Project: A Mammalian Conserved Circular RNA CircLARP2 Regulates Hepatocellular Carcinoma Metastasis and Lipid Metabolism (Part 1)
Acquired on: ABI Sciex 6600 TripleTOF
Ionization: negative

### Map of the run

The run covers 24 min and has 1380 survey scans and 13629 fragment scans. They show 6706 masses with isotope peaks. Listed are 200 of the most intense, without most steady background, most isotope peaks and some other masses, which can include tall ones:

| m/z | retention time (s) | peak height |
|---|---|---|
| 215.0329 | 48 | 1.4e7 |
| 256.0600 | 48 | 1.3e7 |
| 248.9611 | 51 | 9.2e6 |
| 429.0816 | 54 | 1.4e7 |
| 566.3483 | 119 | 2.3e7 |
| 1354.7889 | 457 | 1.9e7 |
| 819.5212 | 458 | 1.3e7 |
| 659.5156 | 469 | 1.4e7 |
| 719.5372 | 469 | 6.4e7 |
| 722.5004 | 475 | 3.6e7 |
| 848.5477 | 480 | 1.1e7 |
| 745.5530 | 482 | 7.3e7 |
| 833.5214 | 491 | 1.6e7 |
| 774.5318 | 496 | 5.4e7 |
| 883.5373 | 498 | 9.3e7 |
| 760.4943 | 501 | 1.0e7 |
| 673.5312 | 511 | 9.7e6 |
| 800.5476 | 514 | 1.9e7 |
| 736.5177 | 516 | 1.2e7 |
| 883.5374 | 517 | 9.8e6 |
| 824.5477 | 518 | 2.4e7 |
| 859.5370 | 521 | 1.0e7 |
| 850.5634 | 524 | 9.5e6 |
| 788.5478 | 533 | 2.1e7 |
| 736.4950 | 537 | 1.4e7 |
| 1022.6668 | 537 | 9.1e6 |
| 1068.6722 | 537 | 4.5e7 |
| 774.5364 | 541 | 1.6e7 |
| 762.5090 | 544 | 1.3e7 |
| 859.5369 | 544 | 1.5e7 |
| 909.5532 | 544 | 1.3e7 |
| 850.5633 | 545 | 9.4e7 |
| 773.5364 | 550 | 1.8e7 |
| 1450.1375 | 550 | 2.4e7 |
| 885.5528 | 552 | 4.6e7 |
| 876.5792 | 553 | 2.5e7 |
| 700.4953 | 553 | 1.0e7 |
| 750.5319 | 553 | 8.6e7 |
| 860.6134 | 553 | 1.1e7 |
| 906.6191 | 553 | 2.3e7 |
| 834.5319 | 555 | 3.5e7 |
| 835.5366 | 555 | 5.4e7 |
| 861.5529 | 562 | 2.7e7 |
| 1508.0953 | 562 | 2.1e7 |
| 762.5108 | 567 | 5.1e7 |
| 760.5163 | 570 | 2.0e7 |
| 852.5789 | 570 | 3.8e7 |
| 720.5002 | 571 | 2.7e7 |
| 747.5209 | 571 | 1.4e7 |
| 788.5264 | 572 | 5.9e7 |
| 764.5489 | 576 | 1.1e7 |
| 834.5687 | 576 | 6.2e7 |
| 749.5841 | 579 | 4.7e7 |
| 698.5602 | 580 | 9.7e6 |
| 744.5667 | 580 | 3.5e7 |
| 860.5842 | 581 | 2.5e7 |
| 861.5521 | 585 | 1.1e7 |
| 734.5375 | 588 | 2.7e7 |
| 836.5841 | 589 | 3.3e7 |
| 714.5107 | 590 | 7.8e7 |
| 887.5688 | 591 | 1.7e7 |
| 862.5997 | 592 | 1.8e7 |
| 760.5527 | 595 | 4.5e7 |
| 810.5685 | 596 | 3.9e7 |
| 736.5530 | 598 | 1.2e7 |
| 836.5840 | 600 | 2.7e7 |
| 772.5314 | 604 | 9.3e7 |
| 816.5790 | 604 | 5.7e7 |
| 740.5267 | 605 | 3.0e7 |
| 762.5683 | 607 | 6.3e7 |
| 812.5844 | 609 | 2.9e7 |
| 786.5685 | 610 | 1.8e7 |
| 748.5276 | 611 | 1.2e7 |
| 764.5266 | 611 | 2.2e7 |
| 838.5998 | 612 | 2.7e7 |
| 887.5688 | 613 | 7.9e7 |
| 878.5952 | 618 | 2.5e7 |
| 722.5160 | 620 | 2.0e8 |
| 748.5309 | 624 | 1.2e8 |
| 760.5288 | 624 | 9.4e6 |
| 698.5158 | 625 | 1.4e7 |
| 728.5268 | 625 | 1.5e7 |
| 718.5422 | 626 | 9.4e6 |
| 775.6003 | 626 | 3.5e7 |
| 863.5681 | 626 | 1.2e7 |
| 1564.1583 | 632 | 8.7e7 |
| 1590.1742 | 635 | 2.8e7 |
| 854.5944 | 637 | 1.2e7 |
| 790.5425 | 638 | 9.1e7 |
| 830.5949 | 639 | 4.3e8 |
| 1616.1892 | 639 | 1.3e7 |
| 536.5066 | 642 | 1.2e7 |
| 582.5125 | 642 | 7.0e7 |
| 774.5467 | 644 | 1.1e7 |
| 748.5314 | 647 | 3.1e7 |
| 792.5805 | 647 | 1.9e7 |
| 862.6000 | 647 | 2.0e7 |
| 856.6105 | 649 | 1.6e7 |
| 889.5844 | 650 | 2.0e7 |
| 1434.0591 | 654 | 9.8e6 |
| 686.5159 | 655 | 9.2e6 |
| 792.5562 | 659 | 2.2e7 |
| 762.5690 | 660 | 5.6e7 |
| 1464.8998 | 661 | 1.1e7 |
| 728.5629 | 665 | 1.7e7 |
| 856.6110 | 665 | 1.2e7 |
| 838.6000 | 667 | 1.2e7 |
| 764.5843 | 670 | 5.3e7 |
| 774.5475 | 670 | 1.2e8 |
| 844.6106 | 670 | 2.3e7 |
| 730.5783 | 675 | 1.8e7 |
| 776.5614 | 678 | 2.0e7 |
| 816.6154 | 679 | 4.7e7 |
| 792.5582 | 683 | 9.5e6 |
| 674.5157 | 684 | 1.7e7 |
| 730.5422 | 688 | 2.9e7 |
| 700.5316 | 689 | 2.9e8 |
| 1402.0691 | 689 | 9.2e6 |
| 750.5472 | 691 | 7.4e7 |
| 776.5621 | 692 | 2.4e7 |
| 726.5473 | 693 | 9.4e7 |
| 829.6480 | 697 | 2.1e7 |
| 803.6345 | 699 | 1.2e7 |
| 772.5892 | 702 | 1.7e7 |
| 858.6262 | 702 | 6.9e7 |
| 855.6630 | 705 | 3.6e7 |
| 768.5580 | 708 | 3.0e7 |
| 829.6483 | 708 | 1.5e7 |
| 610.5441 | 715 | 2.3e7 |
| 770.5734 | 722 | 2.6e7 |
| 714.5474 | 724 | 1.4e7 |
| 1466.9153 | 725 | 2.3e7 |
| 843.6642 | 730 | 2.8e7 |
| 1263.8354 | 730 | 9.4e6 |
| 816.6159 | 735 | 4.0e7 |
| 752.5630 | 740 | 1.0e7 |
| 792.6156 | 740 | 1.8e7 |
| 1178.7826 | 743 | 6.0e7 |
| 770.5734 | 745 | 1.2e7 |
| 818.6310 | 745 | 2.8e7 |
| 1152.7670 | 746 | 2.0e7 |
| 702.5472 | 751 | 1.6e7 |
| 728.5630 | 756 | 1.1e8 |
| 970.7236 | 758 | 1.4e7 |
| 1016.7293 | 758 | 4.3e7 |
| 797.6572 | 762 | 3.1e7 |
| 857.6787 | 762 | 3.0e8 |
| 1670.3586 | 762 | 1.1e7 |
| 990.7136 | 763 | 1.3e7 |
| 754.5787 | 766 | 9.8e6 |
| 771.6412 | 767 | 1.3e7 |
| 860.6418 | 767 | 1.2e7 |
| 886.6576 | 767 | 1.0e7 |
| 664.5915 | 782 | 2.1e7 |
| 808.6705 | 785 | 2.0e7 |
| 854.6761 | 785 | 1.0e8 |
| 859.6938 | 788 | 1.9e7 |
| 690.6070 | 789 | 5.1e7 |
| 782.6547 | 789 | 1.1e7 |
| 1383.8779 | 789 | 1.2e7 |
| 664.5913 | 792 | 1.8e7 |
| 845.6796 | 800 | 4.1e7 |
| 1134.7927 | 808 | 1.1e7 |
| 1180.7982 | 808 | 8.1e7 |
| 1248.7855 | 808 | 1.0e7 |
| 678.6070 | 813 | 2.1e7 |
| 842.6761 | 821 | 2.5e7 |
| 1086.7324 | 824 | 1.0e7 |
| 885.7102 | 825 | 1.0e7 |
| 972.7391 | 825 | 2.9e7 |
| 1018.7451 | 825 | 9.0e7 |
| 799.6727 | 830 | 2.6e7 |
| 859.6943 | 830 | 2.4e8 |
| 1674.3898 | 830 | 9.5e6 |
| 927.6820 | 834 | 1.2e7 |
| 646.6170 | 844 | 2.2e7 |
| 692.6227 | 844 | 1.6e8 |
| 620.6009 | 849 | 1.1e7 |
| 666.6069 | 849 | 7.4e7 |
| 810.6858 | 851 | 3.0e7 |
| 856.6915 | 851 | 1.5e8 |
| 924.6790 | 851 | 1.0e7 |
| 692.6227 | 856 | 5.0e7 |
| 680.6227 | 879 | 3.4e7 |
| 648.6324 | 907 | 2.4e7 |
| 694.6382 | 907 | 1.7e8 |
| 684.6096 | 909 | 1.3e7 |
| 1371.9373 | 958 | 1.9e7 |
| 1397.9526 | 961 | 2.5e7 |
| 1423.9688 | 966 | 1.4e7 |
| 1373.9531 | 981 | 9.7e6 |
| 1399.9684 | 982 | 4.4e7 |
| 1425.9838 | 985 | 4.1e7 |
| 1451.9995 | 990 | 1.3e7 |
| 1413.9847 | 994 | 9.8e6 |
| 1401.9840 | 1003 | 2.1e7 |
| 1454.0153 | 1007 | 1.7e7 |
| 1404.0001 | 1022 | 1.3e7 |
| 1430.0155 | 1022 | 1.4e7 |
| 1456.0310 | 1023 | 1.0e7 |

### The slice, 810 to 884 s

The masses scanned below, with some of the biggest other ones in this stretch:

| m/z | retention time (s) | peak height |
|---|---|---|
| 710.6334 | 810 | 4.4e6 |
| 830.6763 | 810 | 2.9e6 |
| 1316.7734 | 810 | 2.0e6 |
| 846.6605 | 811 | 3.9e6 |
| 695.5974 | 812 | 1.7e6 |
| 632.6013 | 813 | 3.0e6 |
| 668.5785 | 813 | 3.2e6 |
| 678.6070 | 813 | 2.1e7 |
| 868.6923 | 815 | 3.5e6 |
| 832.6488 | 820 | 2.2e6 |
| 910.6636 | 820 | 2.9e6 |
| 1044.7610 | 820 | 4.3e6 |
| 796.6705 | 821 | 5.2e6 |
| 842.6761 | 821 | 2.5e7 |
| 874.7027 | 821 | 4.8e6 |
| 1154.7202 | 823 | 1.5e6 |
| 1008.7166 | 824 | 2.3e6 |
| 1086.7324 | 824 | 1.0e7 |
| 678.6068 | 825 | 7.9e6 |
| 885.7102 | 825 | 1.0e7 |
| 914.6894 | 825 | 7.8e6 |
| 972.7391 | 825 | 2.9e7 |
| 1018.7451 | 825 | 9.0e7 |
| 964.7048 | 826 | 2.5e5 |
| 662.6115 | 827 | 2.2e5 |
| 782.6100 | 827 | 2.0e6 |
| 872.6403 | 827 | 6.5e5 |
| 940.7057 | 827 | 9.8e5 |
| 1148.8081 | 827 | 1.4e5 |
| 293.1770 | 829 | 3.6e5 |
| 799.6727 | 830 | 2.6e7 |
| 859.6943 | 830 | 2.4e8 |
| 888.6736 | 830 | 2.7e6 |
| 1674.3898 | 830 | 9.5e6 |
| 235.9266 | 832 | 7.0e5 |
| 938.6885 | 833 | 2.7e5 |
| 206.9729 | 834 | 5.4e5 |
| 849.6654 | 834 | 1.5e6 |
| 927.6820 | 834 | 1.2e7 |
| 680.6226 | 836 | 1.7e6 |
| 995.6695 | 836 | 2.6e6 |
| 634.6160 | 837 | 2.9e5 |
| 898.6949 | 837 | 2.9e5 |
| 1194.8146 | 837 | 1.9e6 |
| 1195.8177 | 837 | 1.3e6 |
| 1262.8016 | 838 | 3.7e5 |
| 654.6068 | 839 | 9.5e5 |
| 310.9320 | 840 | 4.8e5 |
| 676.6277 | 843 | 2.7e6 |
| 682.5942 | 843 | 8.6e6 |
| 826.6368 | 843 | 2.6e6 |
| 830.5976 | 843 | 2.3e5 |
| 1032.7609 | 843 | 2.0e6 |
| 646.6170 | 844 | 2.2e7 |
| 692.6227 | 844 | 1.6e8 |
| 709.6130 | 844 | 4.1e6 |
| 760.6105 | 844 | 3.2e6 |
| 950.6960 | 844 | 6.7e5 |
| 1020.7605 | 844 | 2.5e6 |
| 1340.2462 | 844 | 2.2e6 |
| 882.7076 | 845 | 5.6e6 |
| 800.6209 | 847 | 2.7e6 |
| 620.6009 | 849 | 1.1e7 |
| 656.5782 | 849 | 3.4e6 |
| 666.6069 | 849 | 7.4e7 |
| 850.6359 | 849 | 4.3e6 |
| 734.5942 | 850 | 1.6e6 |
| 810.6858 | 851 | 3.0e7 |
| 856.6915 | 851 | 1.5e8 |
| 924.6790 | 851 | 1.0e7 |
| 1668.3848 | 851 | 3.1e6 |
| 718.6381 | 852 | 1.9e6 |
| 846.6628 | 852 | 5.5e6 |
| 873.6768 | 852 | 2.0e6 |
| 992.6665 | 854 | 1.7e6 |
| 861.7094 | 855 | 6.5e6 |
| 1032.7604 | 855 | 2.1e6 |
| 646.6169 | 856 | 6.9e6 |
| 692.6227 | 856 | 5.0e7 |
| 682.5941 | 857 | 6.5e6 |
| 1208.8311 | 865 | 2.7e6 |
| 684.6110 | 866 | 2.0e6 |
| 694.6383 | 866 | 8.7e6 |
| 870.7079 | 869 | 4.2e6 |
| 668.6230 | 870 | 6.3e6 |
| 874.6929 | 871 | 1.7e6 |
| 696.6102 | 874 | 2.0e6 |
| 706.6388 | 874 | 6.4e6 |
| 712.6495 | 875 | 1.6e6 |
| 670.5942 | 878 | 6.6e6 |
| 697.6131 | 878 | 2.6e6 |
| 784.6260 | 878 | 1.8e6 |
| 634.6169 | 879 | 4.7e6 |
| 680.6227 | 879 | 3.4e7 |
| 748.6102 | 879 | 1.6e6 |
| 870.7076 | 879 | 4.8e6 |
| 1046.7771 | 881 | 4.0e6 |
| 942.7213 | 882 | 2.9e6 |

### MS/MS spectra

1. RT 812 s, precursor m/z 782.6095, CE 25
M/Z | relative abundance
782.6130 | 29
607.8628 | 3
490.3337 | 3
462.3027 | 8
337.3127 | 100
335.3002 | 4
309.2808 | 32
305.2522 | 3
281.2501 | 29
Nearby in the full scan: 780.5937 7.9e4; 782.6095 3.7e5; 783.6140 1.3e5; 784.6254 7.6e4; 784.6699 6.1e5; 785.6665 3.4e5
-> Likely formula C45H86NO7P ([M-H]-, ion C45H85NO7P-). Likely class: Glycerophospholipids.
Peak assignments:
- 782.6130 C45H85NO7P- precursor
- 337.3127 C22H41O2-
- 309.2808 C20H37O2-
- 281.2501 C18H33O2-

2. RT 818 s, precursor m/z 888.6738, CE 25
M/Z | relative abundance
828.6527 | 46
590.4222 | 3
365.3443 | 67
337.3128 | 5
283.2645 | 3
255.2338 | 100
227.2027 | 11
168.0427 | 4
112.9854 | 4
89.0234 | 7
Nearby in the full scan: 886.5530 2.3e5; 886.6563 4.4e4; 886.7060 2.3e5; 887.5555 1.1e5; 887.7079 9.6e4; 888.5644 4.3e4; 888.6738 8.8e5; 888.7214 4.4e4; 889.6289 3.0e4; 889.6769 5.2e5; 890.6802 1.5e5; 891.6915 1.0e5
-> Fragments are those of a phosphatidylcholine. Mass fits PC 16:0_24:1, C48H94NO8P, as [M+HCOO]-.
Peak assignments:
- 828.6527 C47H91NO8P- (C2H4O2 lost)
- 365.3443 C24H45O2-
- 337.3128 C22H41O2-
- 255.2338 C16H31O2-
- 227.2027 C14H27O2-
- 168.0427 C4H11NO4P-

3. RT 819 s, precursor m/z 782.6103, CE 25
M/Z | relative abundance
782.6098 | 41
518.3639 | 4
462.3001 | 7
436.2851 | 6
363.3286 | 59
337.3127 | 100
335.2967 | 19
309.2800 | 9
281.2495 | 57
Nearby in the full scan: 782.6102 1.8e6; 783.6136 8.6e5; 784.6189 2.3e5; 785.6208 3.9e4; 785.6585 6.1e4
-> Likely formula C45H86NO7P ([M-H]-, ion C45H85NO7P-).
Peak assignments:
- 782.6098 C45H85NO7P- precursor
- 462.3001 C23H45NO6P-
- 436.2851 C21H43NO6P-
- 363.3286 C24H43O2-
- 337.3127 C22H41O2-
- 335.2967 C22H39O2-
- 309.2800 C20H37O2-
- 281.2495 C18H33O2-

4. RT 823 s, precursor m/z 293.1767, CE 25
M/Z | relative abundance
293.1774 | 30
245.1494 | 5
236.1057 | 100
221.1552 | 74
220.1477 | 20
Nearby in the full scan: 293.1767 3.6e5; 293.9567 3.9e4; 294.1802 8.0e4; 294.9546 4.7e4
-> Likely formula C17H26O4 ([M-H]-, ion C17H25O4-).
Peak assignments:
- 293.1774 C17H25O4- precursor
- 236.1057 C13H16O4-•
- 221.1552 C14H21O2- (C3H4O2 lost)
- 220.1477 C14H20O2-•
Possible structures for C17H26O4 [M-H]- (probability):
- CC(C)(C)C1=CC(O)(CCC(=O)O)C=C(C(C)(C)C)C1=O, p=18%
- CCOC(=O)C1=CC(O)(C(C)(C)C)C(=O)C(C(C)(C)C)=C1, p=4%
- (3,5-ditert-butyl-4-hydroxyphenyl) 3-hydroxypropanoate, CC(C)(C)c1cc(OC(=O)CCO)cc(C(C)(C)C)c1O, p=4%
- none of these, p=74%

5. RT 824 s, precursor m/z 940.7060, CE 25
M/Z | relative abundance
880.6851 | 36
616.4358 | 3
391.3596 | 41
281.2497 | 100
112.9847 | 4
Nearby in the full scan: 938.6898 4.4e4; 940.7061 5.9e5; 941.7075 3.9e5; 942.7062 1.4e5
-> [M+HCOO]- of PC 18:1_26:2, C52H98NO8P (rule-based lipid annotation).
Peak assignments:
- 880.6851 C51H95NO8P- (C2H4O2 lost)
- 391.3596 C26H47O2-
- 281.2497 C18H33O2-

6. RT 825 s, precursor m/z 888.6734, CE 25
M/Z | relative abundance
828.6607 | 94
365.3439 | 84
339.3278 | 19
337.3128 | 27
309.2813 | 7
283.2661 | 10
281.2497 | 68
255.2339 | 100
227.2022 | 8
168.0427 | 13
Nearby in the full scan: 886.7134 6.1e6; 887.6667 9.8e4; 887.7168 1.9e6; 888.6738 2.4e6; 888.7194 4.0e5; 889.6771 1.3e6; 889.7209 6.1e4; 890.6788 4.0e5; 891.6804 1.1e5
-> Ion formula C49H95NO10P-; adduct and structure open. Likely class: Glycerophospholipids.
Peak assignments:
- 365.3439 C24H45O2-
- 339.3278 C22H43O2-
- 337.3128 C22H41O2-
- 309.2813 C20H37O2-
- 283.2661 C18H35O2-
- 281.2497 C18H33O2-
- 255.2339 C16H31O2-
- 227.2022 C14H27O2-
- 168.0427 C4H11NO4P-

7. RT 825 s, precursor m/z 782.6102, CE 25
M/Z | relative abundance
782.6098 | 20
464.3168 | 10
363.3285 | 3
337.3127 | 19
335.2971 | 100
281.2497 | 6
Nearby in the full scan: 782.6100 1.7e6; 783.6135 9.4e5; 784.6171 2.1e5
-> Likely formula C45H86NO7P ([M-H]-, ion C45H85NO7P-). Likely class: Glycerophospholipids.
Peak assignments:
- 782.6098 C45H85NO7P- precursor
- 464.3168 C23H47NO6P-
- 337.3127 C22H41O2-
- 335.2971 C22H39O2-
- 281.2497 C18H33O2-

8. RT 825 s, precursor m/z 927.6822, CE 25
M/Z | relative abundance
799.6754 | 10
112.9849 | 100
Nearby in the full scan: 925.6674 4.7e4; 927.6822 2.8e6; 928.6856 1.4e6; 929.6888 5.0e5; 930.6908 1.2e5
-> Ion formula C49H97N2NaO10P-; adduct and structure open. This ion alone may not settle the call.

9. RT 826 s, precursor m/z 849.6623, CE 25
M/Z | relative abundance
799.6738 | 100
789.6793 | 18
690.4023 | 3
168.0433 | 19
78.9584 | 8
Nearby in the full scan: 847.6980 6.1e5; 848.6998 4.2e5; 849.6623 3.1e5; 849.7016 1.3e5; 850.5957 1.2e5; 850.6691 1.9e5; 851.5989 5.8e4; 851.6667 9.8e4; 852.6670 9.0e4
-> Tentative composition C47H95ClN2O6P-.

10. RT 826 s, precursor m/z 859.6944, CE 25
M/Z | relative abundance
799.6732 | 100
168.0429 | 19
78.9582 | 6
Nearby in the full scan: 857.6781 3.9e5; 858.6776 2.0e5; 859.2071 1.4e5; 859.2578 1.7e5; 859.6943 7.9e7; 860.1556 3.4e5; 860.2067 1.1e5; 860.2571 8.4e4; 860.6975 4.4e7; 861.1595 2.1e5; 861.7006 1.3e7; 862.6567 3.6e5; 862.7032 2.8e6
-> Appears at about the same time as scan 9, and together they fit one molecule, C47H95N2O6P, as [M+Cl]- there and [M+HCOO]- here. The ion is then C48H96N2O8P-.
Peak assignments:
- 799.6732 C46H92N2O6P- (C2H4O2 lost)
- 168.0429 C4H11NO4P-

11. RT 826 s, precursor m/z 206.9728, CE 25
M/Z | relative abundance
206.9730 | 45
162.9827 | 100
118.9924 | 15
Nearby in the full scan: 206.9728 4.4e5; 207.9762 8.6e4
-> Reads as inorganic or metal-containing ion.

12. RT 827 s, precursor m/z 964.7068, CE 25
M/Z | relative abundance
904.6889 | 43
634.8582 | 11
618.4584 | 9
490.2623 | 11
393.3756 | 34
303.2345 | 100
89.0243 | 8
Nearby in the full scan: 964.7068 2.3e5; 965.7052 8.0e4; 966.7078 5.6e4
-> Ion formula C55H99NO10P-; adduct and structure open. Likely class: Glycerophospholipids.
Peak assignments:
- 490.2623 C30H36NO5-
- 393.3756 C26H49O2-
- 303.2345 C20H31O2-
- 89.0243 C3H5O3-

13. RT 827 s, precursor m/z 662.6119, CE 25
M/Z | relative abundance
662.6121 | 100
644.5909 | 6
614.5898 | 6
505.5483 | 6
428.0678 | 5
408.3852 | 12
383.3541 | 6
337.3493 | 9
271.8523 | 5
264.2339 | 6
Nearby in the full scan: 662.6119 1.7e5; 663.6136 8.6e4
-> Probably Cer 42:2;O3, C42H81NO4, as [M-H]-.
Peak assignments:
- 662.6121 C42H80NO4- precursor
- 614.5898 C41H76NO2- (CH4O2 lost)
- 408.3852 C26H50NO2-
- 383.3541 C24H47O3-
- 337.3493 C23H45O-
- 264.2339 C17H30NO-

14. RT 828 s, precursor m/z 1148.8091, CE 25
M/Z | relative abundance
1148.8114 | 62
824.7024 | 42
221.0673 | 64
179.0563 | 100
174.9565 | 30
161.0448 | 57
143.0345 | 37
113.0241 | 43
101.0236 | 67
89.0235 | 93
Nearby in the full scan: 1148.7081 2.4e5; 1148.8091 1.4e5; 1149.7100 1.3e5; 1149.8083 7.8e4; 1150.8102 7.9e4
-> Likely formula C61H115NO18 ([M-H]-, ion C61H114NO18-). Likely class: Sphingolipids. This ion alone may not settle the call. The spectrum may be mixed.
Peak assignments:
- 1148.8114 C61H114NO18- precursor
- 824.7024 C49H94NO8-
- 221.0673 C8H13O7-
- 179.0563 C6H11O6-
- 143.0345 C6H7O4-
- 113.0241 C5H5O3-

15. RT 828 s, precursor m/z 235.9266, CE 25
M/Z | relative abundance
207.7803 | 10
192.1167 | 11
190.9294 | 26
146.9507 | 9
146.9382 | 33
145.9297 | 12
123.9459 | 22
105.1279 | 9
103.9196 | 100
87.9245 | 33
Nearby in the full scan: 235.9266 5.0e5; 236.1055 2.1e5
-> Reads as inorganic or metal-containing ion.

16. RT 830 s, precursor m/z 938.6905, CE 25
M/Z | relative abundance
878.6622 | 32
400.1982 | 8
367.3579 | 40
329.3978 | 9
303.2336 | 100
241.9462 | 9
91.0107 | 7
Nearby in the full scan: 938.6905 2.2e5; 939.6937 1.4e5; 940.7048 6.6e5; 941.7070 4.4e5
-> The fragments point to phosphatidylcholine: PC 20:4_24:0, C52H96NO8P, [M+HCOO]-. Double-bond positions are not determined.
Peak assignments:
- 303.2336 C20H31O2-

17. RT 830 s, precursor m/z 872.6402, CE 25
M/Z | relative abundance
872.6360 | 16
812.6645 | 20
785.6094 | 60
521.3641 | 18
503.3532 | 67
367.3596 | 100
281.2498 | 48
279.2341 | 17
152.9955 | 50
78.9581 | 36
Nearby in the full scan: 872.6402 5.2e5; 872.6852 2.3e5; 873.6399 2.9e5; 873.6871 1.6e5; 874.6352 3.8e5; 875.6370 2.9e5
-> [M-H]- of PS 18:1_24:0, C48H92NO10P (rule-based lipid annotation). Double-bond positions are not determined.
Peak assignments:
- 872.6360 C48H91NO10P- precursor
- 785.6094 C45H86O8P- (C3H5NO2 lost)
- 521.3641 C27H54O7P-
- 503.3532 C27H52O6P-
- 367.3596 C24H47O2-
- 281.2498 C18H33O2-
- 279.2341 C18H31O2-
- 152.9955 C3H6O5P-

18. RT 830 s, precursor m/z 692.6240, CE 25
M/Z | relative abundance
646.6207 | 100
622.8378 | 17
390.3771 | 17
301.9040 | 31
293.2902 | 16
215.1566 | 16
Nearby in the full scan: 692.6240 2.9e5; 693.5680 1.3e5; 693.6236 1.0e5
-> Ion formula C43H82NO5-; adduct and structure open. This scan alone may not settle the call.

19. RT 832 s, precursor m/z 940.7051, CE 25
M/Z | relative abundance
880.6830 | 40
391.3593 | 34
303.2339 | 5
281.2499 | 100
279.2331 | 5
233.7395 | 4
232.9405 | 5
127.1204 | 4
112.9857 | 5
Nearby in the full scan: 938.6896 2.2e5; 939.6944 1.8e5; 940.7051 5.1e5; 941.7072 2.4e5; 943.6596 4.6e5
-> [M+HCOO]- of PC 18:1_26:2, C52H98NO8P (rule-based lipid annotation).
Peak assignments:
- 880.6830 C51H95NO8P- (C2H4O2 lost)
- 391.3593 C26H47O2-
- 303.2339 C20H31O2-
- 281.2499 C18H33O2-
- 279.2331 C18H31O2-

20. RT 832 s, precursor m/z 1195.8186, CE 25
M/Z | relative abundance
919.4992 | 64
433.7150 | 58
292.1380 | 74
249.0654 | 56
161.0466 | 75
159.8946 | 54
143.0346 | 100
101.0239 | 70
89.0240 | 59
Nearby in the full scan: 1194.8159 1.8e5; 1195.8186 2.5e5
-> Likely formula C61H115NO18 ([M+HCOO]-, ion C62H116NO20-). What was isolated is the M+1 isotope of that ion.

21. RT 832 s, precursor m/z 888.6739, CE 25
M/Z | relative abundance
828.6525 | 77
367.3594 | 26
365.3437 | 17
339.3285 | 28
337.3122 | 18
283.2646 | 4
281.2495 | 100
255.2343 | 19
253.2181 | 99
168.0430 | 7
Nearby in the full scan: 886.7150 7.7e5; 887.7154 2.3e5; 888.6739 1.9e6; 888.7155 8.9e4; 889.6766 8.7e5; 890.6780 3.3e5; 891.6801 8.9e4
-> phosphatidylcholine; PC 40:1; C48H94NO8P; [M+HCOO]-.
Peak assignments:
- 828.6525 C47H91NO8P- (C2H4O2 lost)
- 367.3594 C24H47O2-
- 365.3437 C24H45O2-
- 339.3285 C22H43O2-
- 337.3122 C22H41O2-
- 283.2646 C18H35O2-
- 281.2495 C18H33O2-
- 255.2343 C16H31O2-
- 253.2181 C16H29O2-
- 168.0430 C4H11NO4P-

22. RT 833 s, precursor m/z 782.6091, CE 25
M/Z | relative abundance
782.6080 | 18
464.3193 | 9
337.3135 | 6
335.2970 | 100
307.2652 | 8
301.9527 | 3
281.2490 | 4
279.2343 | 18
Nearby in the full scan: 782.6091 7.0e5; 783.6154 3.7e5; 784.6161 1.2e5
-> Likely formula C45H86NO7P ([M-H]-, ion C45H85NO7P-). Likely class: Glycerophospholipids.
Peak assignments:
- 782.6080 C45H85NO7P- precursor
- 335.2970 C22H39O2-
- 307.2652 C20H35O2-
- 279.2343 C18H31O2-

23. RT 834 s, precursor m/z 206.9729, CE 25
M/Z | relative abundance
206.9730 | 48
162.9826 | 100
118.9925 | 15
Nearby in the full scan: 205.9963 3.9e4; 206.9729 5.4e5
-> Reads as inorganic or metal-containing ion. This scan alone may not settle the call.

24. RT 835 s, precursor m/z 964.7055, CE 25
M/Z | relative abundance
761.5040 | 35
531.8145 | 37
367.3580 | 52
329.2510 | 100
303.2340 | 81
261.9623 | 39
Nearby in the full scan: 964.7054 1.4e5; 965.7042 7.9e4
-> Probably PC 46:5, C54H98NO8P, as [M+HCOO]-.
Peak assignments:
- 761.5040 C43H72NO8P-•
- 303.2340 C20H31O2-

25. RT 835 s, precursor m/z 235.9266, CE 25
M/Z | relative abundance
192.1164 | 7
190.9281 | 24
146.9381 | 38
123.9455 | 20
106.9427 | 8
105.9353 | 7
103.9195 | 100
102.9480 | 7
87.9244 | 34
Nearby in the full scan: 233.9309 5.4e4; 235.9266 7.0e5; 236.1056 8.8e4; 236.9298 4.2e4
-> Reads as inorganic or metal-containing ion.

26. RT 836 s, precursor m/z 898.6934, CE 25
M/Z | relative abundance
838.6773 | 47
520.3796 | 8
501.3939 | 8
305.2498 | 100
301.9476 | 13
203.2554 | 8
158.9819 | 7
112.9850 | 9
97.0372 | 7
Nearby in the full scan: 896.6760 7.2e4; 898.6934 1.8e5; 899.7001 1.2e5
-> A weak lead: PC O-42:3, C50H96NO7P, [M+HCOO]-.
Peak assignments:
- 520.3796 C27H55NO6P-
- 305.2498 C20H33O2-

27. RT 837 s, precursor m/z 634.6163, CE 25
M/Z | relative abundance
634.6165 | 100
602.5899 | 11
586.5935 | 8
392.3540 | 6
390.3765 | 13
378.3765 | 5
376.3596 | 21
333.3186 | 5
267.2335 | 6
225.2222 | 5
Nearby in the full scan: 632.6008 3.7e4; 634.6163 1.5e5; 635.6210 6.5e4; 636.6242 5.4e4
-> Tentative composition C41H80NO3-.
Peak assignments:
- 634.6165 C41H80NO3- precursor
- 602.5899 C40H76NO2- (CH4O lost)
- 586.5935 C40H76NO- (CH4O2 lost)
- 392.3540 C25H46NO2-
- 390.3765 C26H48NO-
- 378.3765 C25H48NO-
- 376.3596 C25H46NO-
- 267.2335 C17H31O2-
- 225.2222 C15H29O-

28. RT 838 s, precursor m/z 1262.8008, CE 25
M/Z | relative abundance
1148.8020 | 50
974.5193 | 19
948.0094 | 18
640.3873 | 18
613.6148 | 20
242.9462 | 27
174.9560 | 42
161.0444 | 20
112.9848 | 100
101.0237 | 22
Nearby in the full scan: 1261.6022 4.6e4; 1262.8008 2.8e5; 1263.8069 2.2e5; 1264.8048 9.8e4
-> Tentative composition C63H117NNaO22-. This ion alone may not settle the call.

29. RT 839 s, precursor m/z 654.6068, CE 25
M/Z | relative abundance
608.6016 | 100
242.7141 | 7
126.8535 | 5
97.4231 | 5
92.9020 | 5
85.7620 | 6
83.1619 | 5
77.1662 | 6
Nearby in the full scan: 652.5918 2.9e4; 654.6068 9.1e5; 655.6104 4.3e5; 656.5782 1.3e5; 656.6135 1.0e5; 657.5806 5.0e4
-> Ion formula C40H80NO5-; adduct and structure open. Likely class: Sphingolipids.
Peak assignments:
- 608.6016 C39H78NO3- (CH2O2 lost)

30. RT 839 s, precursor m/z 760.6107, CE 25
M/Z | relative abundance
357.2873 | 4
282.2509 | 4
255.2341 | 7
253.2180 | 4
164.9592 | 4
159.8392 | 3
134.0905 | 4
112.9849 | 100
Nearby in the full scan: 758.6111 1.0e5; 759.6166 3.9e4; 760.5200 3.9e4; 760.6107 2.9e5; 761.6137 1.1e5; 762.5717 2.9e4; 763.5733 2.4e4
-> Elutes with scan 18, and together they fit one molecule, C42H81NO3, as [M+HCOO]- there and [M+HCOO+HCOONa]- here. The ion is then C44H83NNaO7-.

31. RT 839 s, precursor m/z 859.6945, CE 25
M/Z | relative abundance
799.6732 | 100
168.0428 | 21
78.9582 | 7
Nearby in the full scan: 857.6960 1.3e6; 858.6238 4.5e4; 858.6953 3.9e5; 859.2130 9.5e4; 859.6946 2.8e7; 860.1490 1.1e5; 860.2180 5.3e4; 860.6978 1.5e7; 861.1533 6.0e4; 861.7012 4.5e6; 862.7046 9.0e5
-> This mass peaks at the same time as that of scan 9, and the two masses fit one molecule, C47H95N2O6P, as [M+Cl]- there and [M+HCOO]- here. That would make the ion C48H96N2O8P-.
Peak assignments:
- 799.6732 C46H92N2O6P- (C2H4O2 lost)
- 168.0428 C4H11NO4P-

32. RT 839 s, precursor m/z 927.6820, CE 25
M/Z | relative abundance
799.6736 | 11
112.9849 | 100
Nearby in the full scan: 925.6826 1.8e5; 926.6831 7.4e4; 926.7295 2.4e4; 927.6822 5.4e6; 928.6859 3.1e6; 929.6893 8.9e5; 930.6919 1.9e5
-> This mass peaks at the same time as that of scan 9, and together they fit one molecule, C47H95N2O6P, as [M+Cl]- there and [M+CF3COO]- here. Going by this scan only: Ion formula C49H97N2NaO10P-; adduct and structure open. This ion alone may not settle the call.

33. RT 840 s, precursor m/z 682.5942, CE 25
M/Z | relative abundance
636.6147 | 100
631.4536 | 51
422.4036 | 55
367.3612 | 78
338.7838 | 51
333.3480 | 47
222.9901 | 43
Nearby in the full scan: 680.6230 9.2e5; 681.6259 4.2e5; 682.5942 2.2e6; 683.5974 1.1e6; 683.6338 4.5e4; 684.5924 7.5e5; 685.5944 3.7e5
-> Appears at about the same time as scan 18, and the two masses fit one molecule, C42H81NO3, as [M+HCOO]- there and [M+Cl]- here. The ion is then C42H81ClNO3-.

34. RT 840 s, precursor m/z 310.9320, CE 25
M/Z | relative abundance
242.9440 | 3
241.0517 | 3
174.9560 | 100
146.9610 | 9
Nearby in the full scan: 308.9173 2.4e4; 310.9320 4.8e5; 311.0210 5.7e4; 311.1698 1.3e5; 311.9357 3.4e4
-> Reads as inorganic or metal-containing ion.

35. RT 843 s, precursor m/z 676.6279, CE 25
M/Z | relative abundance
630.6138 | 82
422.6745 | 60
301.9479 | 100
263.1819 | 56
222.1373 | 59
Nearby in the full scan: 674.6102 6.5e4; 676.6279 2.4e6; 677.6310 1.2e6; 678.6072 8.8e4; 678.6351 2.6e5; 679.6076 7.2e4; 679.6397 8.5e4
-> Tentative composition C43H82NO4-. This scan alone may not settle the call.

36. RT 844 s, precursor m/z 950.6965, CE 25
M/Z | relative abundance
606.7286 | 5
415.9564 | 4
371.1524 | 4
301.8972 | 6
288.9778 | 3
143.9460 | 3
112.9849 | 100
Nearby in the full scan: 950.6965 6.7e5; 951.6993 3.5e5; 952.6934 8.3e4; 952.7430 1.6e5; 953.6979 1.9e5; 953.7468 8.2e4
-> Tentative composition C52H95F3NO10-. This ion alone may not settle the call.

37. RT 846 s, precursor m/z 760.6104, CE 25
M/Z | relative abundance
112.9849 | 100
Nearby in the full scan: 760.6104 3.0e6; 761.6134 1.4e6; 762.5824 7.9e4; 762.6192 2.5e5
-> This mass peaks at the same time as that of scan 18, and together they fit one molecule, C42H81NO3, as [M+HCOO]- there and [M+HCOO+HCOONa]- here. So this ion is probably C44H83NNaO7-.

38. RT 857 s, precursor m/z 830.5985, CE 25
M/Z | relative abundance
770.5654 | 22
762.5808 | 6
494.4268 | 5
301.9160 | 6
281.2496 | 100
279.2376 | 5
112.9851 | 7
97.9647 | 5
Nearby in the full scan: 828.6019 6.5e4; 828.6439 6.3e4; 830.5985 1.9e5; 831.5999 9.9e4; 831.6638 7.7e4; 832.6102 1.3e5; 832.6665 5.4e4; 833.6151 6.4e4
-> Likely formula C44H84NO8P ([M+HCOO]-, ion C45H85NO10P-). Likely class: Glycerophospholipids.
Peak assignments:
- 281.2496 C18H33O2-

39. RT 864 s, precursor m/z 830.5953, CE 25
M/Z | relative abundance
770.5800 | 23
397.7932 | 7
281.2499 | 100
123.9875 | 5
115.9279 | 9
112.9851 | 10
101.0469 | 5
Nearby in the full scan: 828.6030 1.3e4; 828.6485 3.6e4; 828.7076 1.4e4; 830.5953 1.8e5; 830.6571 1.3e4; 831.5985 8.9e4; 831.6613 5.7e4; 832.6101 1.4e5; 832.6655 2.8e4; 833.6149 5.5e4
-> Likely formula C44H84NO8P ([M+HCOO]-, ion C45H85NO10P-).
Peak assignments:
- 281.2499 C18H33O2-

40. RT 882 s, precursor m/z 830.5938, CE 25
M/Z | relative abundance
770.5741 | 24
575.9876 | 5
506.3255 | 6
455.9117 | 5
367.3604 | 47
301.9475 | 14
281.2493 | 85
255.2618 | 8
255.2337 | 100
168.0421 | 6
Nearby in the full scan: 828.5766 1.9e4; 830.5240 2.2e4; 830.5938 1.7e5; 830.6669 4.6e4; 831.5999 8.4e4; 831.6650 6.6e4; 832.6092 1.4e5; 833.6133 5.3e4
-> PC 18:1_18:1, C44H84NO8P, [M+HCOO]-; phosphatidylcholine by its class-specific fragments.
Peak assignments:
- 770.5741 C43H81NO8P- (C2H4O2 lost)
- 506.3255 C25H49NO7P-
- 367.3604 C24H47O2-
- 281.2493 C18H33O2-
- 255.2337 C16H31O2-

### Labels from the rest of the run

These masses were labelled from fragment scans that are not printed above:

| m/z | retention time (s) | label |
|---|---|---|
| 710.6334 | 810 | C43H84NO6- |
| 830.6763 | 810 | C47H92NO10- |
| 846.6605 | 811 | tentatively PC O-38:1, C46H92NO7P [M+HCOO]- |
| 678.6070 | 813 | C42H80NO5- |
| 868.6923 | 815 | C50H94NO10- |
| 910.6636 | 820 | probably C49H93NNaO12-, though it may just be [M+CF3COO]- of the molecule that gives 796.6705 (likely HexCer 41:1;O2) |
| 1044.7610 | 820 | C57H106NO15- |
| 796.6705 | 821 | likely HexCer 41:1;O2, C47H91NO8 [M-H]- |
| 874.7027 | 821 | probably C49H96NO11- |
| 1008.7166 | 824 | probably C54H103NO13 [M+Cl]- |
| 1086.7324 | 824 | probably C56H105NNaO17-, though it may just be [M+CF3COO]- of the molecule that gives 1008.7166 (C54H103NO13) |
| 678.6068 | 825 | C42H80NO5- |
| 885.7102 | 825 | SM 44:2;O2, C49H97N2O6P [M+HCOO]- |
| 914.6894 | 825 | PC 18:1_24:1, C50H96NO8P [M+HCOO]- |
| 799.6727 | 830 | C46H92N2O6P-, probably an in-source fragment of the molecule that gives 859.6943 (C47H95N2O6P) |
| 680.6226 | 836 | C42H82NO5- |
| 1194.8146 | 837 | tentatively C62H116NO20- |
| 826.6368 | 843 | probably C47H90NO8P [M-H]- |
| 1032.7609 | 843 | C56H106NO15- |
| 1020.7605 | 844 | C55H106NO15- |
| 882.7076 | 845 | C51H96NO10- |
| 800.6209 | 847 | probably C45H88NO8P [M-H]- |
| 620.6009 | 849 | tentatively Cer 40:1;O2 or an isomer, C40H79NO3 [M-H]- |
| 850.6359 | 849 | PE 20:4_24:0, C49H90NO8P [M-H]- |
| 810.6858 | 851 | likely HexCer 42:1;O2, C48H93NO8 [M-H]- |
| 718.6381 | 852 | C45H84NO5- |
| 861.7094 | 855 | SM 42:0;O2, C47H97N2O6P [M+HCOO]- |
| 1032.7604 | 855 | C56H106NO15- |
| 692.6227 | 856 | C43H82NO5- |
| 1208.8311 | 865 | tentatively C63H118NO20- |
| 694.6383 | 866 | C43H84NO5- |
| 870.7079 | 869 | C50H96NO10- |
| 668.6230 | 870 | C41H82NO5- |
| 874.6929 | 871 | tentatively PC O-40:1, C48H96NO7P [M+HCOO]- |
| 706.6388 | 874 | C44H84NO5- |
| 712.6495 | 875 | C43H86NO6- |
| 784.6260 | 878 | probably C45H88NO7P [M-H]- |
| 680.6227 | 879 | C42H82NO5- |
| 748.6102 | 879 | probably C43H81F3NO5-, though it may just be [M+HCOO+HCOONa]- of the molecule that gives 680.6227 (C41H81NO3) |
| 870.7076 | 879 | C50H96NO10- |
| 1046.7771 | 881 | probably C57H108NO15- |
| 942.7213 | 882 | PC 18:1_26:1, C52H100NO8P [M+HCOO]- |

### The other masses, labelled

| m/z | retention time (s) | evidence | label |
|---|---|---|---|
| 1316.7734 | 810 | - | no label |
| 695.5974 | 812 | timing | probably [M+NO3]- of the molecule that gives 678.6070 (C41H79NO3) |
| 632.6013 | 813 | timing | probably [M-H]- of the molecule that gives 678.6070 (C41H79NO3) |
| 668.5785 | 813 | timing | probably [M+Cl]- of the molecule that gives 678.6070 (C41H79NO3) |
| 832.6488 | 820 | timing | probably [M+Cl]- of the molecule that gives 796.6705 (likely HexCer 41:1;O2) |
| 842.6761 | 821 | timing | probably [M+HCOO]- of the molecule that gives 796.6705 (likely HexCer 41:1;O2) |
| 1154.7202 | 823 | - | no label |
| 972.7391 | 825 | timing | probably [M-H]- of the molecule that gives 1008.7166 (C54H103NO13) |
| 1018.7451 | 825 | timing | probably [M+HCOO]- of the molecule that gives 1008.7166 (C54H103NO13) |
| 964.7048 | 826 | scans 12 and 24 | likely PC 46:5, C54H98NO8P [M+HCOO]- |
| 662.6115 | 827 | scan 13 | likely Cer 42:2;O3, C42H81NO4 [M-H]- |
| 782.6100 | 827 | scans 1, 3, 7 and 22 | probably C45H86NO7P [M-H]- |
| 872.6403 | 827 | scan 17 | PS 18:1_24:0, C48H92NO10P [M-H]- |
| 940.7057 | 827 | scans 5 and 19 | PC 18:1_26:2, C52H98NO8P [M+HCOO]- |
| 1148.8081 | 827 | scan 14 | probably C61H115NO18 [M-H]- (the spectrum may be mixed) |
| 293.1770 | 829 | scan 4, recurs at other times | probably C17H26O4 [M-H]- (perhaps background, or a peak's tail) |
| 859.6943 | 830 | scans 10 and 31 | probably C47H95N2O6P [M+HCOO]- |
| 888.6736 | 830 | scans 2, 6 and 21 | PC 16:0_24:1, C48H94NO8P [M+HCOO]- |
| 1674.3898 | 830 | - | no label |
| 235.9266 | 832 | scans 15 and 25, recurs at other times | probably an inorganic or metal-containing ion (perhaps background, or a peak's tail) |
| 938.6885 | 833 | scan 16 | PC 20:4_24:0, C52H96NO8P [M+HCOO]- |
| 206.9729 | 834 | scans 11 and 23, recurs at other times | probably an inorganic or metal-containing ion (perhaps background, or a peak's tail) |
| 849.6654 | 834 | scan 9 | tentatively C47H95ClN2O6P- |
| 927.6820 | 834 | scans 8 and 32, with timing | probably C49H97N2NaO10P-, though it may just be [M+CF3COO]- of the molecule that gives 849.6654 (tentatively C47H95N2O6P) |
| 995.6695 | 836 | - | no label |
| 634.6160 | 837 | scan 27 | tentatively C41H80NO3- |
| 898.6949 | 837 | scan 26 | tentatively PC O-42:3, C50H96NO7P [M+HCOO]- |
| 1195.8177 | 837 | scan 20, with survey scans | probably an isotope peak of 1194.8146 |
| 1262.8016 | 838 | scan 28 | tentatively C63H117NNaO22- |
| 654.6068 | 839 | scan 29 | C40H80NO5- |
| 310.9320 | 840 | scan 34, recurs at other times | probably an inorganic or metal-containing ion (perhaps background, or a peak's tail) |
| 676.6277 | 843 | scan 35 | tentatively C43H82NO4- |
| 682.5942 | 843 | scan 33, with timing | probably [M+Cl]- of the molecule that gives 692.6227 (C42H81NO3) |
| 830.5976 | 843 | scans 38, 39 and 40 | PC 18:1_18:1, C44H84NO8P [M+HCOO]- |
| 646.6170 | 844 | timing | probably [M-H]- of the molecule that gives 692.6227 (C42H81NO3) |
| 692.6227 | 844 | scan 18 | probably C43H82NO5-, which with 646.6170, 682.5942, 709.6130 and 760.6105 fits [M+HCOO]- of C42H81NO3 |
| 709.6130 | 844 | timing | probably [M+NO3]- of the molecule that gives 692.6227 (C42H81NO3) |
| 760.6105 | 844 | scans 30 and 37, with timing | probably [M+HCOO+HCOONa]- of the molecule that gives 692.6227 (C42H81NO3) |
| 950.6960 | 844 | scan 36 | tentatively C52H95F3NO10- |
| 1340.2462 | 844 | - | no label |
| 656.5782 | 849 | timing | probably [M+Cl]- of the molecule that gives 620.6009 (tentatively Cer 40:1;O2 or an isomer) |
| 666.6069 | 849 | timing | probably [M+HCOO]- of the molecule that gives 620.6009 (tentatively Cer 40:1;O2 or an isomer) |
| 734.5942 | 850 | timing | probably [M+CF3COO]- of the molecule that gives 620.6009 (tentatively Cer 40:1;O2 or an isomer) |
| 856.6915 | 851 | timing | probably [M+HCOO]- of the molecule that gives 810.6858 (likely HexCer 42:1;O2) |
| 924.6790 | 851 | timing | probably [M+CF3COO]- of the molecule that gives 810.6858 (likely HexCer 42:1;O2) |
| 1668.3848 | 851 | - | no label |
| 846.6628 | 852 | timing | probably [M+Cl]- of the molecule that gives 810.6858 (likely HexCer 42:1;O2) |
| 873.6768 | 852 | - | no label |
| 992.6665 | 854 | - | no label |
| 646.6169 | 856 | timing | probably [M-H]- of the molecule that gives 692.6227 (C42H81NO3) |
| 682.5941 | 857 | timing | probably [M+Cl]- of the molecule that gives 692.6227 (C42H81NO3) |
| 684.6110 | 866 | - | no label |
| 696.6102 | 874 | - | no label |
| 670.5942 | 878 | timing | probably [M+Cl]- of the molecule that gives 680.6227 (C41H81NO3) |
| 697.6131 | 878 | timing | probably [M+NO3]- of the molecule that gives 680.6227 (C41H81NO3) |
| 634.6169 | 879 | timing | probably [M-H]- of the molecule that gives 680.6227 (C41H81NO3) |

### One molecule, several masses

- At 813 s, 4 masses probably come from one molecule, C41H79NO3: 678.6070 [M+HCOO]-, 632.6013 [M-H]-, 668.5785 [M+Cl]- and 695.5974 [M+NO3]-.
- At 821 s, 3 masses probably come from one molecule, likely HexCer 41:1;O2 (C47H91NO8): 796.6705 [M-H]-, 842.6761 [M+HCOO]- and 832.6488 [M+Cl]-.
- At 824 s, 3 masses probably come from one molecule, C54H103NO13: 1008.7166 [M+Cl]-, 972.7391 [M-H]- and 1018.7451 [M+HCOO]-.
- At 830 s, 2 masses probably come from one molecule, C47H95N2O6P: 859.6943 [M+HCOO]- and 799.6727 fragment.
- At 844 s, 5 masses probably come from one molecule, C42H81NO3: 692.6227 [M+HCOO]-, 646.6170 [M-H]-, 682.5942 [M+Cl]-, 709.6130 [M+NO3]- and 760.6105 [M+HCOO+HCOONa]-.
- At 849 s, 4 masses probably come from one molecule, tentatively Cer 40:1;O2 or an isomer (C40H79NO3): 620.6009 [M-H]-, 666.6069 [M+HCOO]-, 656.5782 [M+Cl]- and 734.5942 [M+CF3COO]-.
- At 851 s, 4 masses probably come from one molecule, likely HexCer 42:1;O2 (C48H93NO8): 810.6858 [M-H]-, 856.6915 [M+HCOO]-, 846.6628 [M+Cl]- and 924.6790 [M+CF3COO]-.
- At 856 s, 3 masses probably come from one molecule, C42H81NO3: 692.6227 [M+HCOO]-, 646.6169 [M-H]- and 682.5941 [M+Cl]-.
- At 879 s, 4 masses probably come from one molecule, C41H81NO3: 680.6227 [M+HCOO]-, 634.6169 [M-H]-, 670.5942 [M+Cl]- and 697.6131 [M+NO3]-.